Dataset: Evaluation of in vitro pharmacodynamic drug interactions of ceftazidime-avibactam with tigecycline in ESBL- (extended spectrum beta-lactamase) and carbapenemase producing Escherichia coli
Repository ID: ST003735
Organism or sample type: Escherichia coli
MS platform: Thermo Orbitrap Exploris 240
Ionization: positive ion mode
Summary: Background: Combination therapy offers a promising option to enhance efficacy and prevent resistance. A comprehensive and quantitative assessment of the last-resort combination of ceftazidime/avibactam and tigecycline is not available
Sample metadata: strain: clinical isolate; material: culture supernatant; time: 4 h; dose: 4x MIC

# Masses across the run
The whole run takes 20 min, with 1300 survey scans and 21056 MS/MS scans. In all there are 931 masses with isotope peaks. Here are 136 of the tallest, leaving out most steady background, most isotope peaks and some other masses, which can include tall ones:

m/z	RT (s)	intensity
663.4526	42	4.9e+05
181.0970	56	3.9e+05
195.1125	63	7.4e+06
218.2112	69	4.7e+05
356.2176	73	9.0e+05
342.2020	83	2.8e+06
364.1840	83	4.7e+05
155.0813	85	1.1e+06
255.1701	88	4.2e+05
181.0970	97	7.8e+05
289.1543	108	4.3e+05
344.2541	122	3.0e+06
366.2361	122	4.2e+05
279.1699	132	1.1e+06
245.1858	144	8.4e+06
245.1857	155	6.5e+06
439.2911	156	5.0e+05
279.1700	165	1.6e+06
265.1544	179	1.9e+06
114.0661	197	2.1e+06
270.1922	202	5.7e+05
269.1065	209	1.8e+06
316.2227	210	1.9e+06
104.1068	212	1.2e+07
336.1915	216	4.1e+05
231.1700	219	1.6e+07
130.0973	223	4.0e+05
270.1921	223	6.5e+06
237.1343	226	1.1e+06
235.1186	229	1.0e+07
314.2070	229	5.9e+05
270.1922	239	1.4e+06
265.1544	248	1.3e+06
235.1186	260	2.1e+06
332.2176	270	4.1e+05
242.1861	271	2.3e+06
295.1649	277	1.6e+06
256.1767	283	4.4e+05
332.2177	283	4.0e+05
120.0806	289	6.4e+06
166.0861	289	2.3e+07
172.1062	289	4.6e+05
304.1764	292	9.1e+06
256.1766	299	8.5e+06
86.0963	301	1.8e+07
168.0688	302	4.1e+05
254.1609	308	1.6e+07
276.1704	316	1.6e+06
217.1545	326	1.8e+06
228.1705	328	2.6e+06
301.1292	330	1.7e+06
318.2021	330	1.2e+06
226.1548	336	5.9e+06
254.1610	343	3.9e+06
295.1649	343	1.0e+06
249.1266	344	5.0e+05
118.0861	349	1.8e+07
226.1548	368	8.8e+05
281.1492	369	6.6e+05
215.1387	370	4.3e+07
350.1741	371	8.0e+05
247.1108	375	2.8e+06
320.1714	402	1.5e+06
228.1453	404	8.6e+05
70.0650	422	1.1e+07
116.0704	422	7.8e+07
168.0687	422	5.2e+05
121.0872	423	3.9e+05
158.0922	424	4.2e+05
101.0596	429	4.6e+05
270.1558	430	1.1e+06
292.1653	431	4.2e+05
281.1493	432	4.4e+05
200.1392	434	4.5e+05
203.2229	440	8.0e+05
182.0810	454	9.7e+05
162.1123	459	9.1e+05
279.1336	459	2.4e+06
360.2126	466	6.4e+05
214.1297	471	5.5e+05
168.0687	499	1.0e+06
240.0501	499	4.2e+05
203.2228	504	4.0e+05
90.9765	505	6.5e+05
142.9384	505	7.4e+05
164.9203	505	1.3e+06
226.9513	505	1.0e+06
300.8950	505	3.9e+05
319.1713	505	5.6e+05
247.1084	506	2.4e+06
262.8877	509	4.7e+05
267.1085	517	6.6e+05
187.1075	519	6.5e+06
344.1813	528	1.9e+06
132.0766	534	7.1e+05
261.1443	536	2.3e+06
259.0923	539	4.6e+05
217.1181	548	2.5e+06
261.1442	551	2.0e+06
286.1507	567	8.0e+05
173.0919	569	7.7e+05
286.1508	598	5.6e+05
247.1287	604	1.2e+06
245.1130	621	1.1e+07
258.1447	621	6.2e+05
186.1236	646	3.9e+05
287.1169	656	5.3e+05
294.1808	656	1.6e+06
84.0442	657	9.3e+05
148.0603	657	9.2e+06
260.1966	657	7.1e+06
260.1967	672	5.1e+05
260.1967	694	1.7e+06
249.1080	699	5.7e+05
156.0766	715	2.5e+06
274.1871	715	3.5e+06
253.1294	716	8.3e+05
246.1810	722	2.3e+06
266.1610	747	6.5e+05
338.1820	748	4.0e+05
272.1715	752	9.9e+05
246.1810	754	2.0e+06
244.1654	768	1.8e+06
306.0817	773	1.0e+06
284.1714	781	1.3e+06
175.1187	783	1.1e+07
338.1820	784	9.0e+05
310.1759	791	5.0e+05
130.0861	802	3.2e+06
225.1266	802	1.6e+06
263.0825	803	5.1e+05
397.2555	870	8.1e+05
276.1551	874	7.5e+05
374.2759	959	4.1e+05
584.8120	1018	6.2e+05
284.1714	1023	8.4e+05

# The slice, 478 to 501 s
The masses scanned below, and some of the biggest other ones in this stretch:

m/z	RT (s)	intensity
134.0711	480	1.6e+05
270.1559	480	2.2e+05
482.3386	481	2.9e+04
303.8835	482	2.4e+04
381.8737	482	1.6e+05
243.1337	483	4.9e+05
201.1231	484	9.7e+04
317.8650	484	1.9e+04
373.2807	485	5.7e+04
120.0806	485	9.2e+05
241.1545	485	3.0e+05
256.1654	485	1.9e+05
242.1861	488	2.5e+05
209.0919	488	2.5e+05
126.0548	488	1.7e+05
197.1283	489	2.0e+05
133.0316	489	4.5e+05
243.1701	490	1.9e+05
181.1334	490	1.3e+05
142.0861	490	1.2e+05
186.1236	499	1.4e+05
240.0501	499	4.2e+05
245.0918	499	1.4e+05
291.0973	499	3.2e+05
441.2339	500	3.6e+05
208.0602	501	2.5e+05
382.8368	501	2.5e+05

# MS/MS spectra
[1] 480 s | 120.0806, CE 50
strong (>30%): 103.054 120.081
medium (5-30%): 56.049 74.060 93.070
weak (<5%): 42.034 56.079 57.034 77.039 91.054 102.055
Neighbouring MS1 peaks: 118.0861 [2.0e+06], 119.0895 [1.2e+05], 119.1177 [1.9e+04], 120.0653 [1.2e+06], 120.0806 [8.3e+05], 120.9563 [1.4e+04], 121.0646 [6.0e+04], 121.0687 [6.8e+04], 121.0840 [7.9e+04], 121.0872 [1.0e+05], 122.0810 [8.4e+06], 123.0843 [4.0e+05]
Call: Composition C8H10N+; not identified further. May be an in-source fragment. Confidence 1.00.
Peaks: 120.081: C8H10N+ (precursor); 103.054: C8H7+ (loss of NH3); 93.070: C7H9+ (loss of HCN); 91.054: C7H7+ (loss of CH3N); 77.039: C6H5+ (loss of C2H5N); 56.049: C3H6N+ (loss of C5H4)

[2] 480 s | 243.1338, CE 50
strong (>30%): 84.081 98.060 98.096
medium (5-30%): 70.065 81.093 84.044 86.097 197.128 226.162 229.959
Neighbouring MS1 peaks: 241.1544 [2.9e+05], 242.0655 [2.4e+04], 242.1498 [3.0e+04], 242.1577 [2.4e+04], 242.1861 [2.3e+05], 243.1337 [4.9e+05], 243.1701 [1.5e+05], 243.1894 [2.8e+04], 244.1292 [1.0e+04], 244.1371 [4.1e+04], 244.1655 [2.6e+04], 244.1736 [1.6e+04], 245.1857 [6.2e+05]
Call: Composition C11H19N2O4+; not identified further. Confidence 0.99.
Peaks: 197.128: C10H17N2O2+ (loss of CH2O2); 98.096: C6H12N+; 98.060: C5H8NO+; 86.097: C5H12N+; 84.081: C5H10N+; 84.044: C4H6NO+; 70.065: C4H8N+

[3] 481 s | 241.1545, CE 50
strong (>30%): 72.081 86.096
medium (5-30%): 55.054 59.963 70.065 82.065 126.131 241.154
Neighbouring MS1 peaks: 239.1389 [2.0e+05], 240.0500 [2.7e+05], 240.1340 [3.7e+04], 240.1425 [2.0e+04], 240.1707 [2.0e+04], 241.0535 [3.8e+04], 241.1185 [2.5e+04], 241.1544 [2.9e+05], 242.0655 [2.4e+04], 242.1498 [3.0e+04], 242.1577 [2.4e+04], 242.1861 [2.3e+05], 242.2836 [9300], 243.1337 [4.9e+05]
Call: Composition C12H21N2O3+; not identified further. Confidence 1.00.
Peaks: 241.154: C12H21N2O3+ (precursor); 86.096: C5H12N+; 82.065: C5H8N+; 72.081: C4H10N+; 70.065: C4H8N+; 55.054: C4H7+

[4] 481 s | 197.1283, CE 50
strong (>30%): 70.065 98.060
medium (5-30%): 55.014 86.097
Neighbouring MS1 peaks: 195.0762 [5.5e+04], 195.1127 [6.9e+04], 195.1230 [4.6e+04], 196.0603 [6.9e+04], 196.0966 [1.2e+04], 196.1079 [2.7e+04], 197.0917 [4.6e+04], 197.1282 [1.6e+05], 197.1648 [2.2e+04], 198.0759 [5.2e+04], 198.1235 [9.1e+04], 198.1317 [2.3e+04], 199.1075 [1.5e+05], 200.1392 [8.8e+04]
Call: Composition C10H17N2O2+; not identified further. May be an in-source fragment. Confidence 0.93.
Peaks: 98.060: C5H8NO+ (loss of C5H9NO); 86.097: C5H12N+; 70.065: C4H8N+

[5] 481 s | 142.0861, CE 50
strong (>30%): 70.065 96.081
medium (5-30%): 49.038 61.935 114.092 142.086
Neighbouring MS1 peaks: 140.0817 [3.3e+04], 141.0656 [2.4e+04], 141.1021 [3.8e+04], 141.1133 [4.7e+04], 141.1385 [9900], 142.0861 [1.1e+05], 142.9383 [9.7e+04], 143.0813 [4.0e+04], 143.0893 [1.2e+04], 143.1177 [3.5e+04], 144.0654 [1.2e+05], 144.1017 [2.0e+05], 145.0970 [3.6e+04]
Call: Composition C7H12NO2+; not identified further. Confidence 1.00.
Peaks: 142.086: C7H12NO2+ (precursor); 114.092: C6H12NO+ (loss of CO); 96.081: C6H10N+ (loss of CH2O2); 70.065: C4H8N+ (loss of C3H4O2)
Chance of each structure for C7H11NO2 [M+H]+: 0.14 CC1OC(=O)C2CCCN12; 0.86 other

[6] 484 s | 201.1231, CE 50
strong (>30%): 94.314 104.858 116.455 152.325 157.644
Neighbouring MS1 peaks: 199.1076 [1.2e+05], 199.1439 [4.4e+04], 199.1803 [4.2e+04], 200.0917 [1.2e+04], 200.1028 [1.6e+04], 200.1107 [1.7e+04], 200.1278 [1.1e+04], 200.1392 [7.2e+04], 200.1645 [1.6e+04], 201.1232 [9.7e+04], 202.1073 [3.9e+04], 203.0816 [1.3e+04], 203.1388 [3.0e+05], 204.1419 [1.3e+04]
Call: Composition C9H17N2O3+; not identified further. This scan alone may not settle the call. Much of the strong signal is not assigned to this ion.

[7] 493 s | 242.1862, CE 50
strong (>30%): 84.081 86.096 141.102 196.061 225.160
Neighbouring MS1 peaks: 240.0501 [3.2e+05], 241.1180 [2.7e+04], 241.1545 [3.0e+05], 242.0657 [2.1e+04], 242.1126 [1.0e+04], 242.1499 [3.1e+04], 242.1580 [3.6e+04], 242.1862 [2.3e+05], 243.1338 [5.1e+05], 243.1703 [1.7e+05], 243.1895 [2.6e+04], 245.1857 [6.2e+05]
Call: Composition C12H24N3O2+; not identified further. Confidence 1.00.
Peaks: 225.160: C12H21N2O2+ (loss of NH3); 141.102: C7H13N2O+; 86.096: C5H12N+; 84.081: C5H10N+

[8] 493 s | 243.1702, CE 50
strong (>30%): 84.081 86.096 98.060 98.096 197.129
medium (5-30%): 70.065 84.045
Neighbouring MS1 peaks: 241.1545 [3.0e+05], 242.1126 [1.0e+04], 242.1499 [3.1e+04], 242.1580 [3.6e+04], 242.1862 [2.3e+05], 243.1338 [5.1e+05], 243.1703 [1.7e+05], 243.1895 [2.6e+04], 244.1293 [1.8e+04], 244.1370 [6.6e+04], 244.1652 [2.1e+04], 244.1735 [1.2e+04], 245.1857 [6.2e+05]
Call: Composition C12H23N2O3+; not identified further. Confidence 0.96.
Peaks: 197.129: C10H17N2O2+ (loss of C2H6O); 98.096: C6H12N+; 98.060: C5H8NO+; 86.096: C5H12N+; 84.081: C5H10N+; 84.045: C4H6NO+; 70.065: C4H8N+

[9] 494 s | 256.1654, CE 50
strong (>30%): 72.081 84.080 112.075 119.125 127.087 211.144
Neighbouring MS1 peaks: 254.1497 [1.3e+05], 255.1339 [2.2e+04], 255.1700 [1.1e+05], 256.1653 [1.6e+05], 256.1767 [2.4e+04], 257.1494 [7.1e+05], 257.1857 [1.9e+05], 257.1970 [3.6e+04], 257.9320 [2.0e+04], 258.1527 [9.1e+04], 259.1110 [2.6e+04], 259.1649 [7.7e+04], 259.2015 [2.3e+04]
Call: Composition C12H22N3O3+; not identified further. Confidence 0.99. Class: Carboxylic acids and derivatives.
Peaks: 211.144: C11H19N2O2+ (loss of CH3NO); 127.087: C6H11N2O+; 112.075: C6H10NO+; 84.080: C5H10N+; 72.081: C4H10N+

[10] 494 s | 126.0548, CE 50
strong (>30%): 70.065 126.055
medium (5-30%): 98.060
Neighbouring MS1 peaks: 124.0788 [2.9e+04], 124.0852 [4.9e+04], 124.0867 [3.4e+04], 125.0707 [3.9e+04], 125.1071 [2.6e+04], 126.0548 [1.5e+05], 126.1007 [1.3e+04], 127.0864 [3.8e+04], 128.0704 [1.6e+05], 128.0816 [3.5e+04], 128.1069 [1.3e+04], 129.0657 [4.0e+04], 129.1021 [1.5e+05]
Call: Composition C6H8NO2+; not identified further. Confidence 1.00.
Peaks: 126.055: C6H8NO2+ (precursor); 98.060: C5H8NO+ (loss of CO); 70.065: C4H8N+ (loss of C2O2)

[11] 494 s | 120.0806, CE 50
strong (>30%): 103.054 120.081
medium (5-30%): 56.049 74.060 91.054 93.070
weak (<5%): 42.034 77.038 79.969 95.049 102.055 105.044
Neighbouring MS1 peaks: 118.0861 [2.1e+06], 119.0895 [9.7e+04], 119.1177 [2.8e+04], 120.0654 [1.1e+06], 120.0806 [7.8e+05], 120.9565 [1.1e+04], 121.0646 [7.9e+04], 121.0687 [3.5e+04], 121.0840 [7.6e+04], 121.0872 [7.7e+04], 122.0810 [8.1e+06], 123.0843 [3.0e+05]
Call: Composition C8H10N+; not identified further. May be an in-source fragment. Confidence 1.00.
Peaks: 120.081: C8H10N+ (precursor); 103.054: C8H7+ (loss of NH3); 93.070: C7H9+ (loss of HCN); 91.054: C7H7+ (loss of CH3N); 77.038: C6H5+ (loss of C2H5N); 56.049: C3H6N+ (loss of C5H4); 42.034: C2H4N+ (loss of C6H6)

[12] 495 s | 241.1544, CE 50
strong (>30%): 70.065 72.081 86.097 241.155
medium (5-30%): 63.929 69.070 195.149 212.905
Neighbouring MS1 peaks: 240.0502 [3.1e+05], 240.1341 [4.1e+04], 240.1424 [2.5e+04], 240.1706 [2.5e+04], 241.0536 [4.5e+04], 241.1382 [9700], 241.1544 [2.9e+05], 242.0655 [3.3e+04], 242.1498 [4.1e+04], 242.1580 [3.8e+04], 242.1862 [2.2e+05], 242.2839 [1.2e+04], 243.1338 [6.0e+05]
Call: Composition C12H21N2O3+; not identified further. Confidence 0.99.
Peaks: 241.155: C12H21N2O3+ (precursor); 195.149: C11H19N2O+ (loss of CH2O2); 86.097: C5H12N+; 72.081: C4H10N+; 70.065: C4H8N+; 69.070: C5H9+

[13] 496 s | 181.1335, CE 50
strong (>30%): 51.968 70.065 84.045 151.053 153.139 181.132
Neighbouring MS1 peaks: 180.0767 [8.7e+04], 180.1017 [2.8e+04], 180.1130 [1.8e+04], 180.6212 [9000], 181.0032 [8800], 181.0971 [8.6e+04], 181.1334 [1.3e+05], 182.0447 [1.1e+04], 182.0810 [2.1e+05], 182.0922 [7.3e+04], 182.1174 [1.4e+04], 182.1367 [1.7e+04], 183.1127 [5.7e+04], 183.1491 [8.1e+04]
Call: Composition C10H17N2O+; not identified further. Confidence 0.96.
Peaks: 181.132: C10H17N2O+ (precursor); 153.139: C9H17N2+ (loss of CO); 84.045: C4H6NO+ (loss of C6H11N); 70.065: C4H8N+

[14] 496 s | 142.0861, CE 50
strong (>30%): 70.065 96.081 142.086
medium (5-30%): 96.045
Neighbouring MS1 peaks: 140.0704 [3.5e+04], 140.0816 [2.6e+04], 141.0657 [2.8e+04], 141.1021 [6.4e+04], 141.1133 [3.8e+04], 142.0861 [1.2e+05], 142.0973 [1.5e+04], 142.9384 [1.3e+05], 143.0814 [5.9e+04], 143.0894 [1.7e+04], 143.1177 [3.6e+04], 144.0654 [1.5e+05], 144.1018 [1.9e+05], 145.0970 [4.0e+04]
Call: Composition C7H12NO2+; not identified further. Confidence 0.99.
Peaks: 142.086: C7H12NO2+ (precursor); 96.081: C6H10N+ (loss of CH2O2); 96.045: C5H6NO+ (loss of C2H6O); 70.065: C4H8N+ (loss of C3H4O2)

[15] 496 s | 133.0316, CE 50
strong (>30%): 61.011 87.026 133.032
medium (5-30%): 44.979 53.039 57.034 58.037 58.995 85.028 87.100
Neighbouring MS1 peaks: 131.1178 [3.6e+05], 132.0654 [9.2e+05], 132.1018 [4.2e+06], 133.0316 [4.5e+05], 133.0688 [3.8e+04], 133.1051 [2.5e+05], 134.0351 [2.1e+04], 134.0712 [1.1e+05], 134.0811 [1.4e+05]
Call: Composition C5H9O2S+; not identified further. Confidence 1.00.
Peaks: 133.032: C5H9O2S+ (precursor); 87.026: C4H7S+ (loss of CH2O2); 85.028: C4H5O2+ (loss of CH4S); 61.011: C2H5S+ (loss of C3H4O2); 58.995: C2H3S+ (loss of C3H6O2); 57.034: C3H5O+ (loss of C2H4OS); 53.039: C4H5+ (loss of CH4O2S); 44.979: CHS+ (loss of C4H8O2)

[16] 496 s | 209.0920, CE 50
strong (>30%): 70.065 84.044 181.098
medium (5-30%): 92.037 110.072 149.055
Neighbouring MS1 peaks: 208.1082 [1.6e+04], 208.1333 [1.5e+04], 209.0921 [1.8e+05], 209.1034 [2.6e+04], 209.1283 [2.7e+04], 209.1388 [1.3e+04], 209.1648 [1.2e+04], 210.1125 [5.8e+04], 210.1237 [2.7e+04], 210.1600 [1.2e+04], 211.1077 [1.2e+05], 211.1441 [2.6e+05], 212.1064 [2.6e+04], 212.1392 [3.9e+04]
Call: Composition C10H13N2O3+; not identified further. Confidence 1.00. Class: Carboxylic acids and derivatives.
Peaks: 181.098: C9H13N2O2+ (loss of CO); 92.037: C5H4N2+•; 84.044: C4H6NO+; 70.065: C4H8N+
Chance of each structure: 0.21 1,7-diazatricyclo[7.3.0.03,7]dodecane-2,6,8-trione, O=C1C2CCC(=O)N2C(=O)C2CCCN12 as [M+H]+; 0.10 Cyclo(Pro-Glu), O=C(O)CCC1NC(=O)C2CCCN2C1=O as [M+H-H2O]+; 0.06 PyroGlu-Pro, O=C1CCC(C(=O)N2CCCC2C(=O)O)N1 as [M+H-H2O]+; 0.63 other

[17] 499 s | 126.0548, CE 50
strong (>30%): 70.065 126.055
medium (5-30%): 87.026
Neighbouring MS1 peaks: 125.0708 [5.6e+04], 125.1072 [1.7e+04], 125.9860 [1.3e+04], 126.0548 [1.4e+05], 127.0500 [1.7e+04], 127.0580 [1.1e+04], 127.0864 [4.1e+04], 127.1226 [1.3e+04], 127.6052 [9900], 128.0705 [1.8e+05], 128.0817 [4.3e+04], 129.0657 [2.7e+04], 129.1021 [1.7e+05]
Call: Composition C6H8NO2+; not identified further. This scan alone may not settle the call. Confidence 0.98.
Peaks: 126.055: C6H8NO2+ (precursor); 70.065: C4H8N+ (loss of C2O2)

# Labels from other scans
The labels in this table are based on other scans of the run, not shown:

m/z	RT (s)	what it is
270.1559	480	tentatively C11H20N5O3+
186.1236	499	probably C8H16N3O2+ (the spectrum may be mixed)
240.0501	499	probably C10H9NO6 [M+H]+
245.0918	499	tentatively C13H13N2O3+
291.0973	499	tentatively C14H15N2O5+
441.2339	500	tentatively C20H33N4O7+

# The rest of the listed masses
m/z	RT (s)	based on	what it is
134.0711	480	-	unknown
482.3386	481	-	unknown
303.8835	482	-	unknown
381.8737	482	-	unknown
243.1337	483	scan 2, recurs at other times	C11H19N2O4+ (perhaps background, or a peak's tail)
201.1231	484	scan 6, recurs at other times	probably C9H17N2O3+ (the spectrum may be mixed) (perhaps background, or a peak's tail)
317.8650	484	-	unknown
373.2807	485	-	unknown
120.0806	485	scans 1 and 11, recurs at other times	C8H10N+ (perhaps background, or a peak's tail)
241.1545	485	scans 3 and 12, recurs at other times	C12H21N2O3+ (perhaps background, or a peak's tail)
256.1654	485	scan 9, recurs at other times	C12H22N3O3+ (perhaps background, or a peak's tail)
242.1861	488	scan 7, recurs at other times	C12H24N3O2+ (perhaps background, or a peak's tail)
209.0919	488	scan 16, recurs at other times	C10H13N2O3+ (perhaps background, or a peak's tail)
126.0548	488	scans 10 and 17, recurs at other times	C6H8NO2+ (perhaps background, or a peak's tail)
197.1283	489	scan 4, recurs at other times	C10H17N2O2+ (perhaps background, or a peak's tail)
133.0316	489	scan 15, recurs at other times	C5H9O2S+ (perhaps background, or a peak's tail)
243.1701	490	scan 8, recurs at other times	C12H23N2O3+ (perhaps background, or a peak's tail)
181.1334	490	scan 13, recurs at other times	C10H17N2O+ (perhaps background, or a peak's tail)
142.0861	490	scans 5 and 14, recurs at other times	C7H12NO2+ (perhaps background, or a peak's tail)
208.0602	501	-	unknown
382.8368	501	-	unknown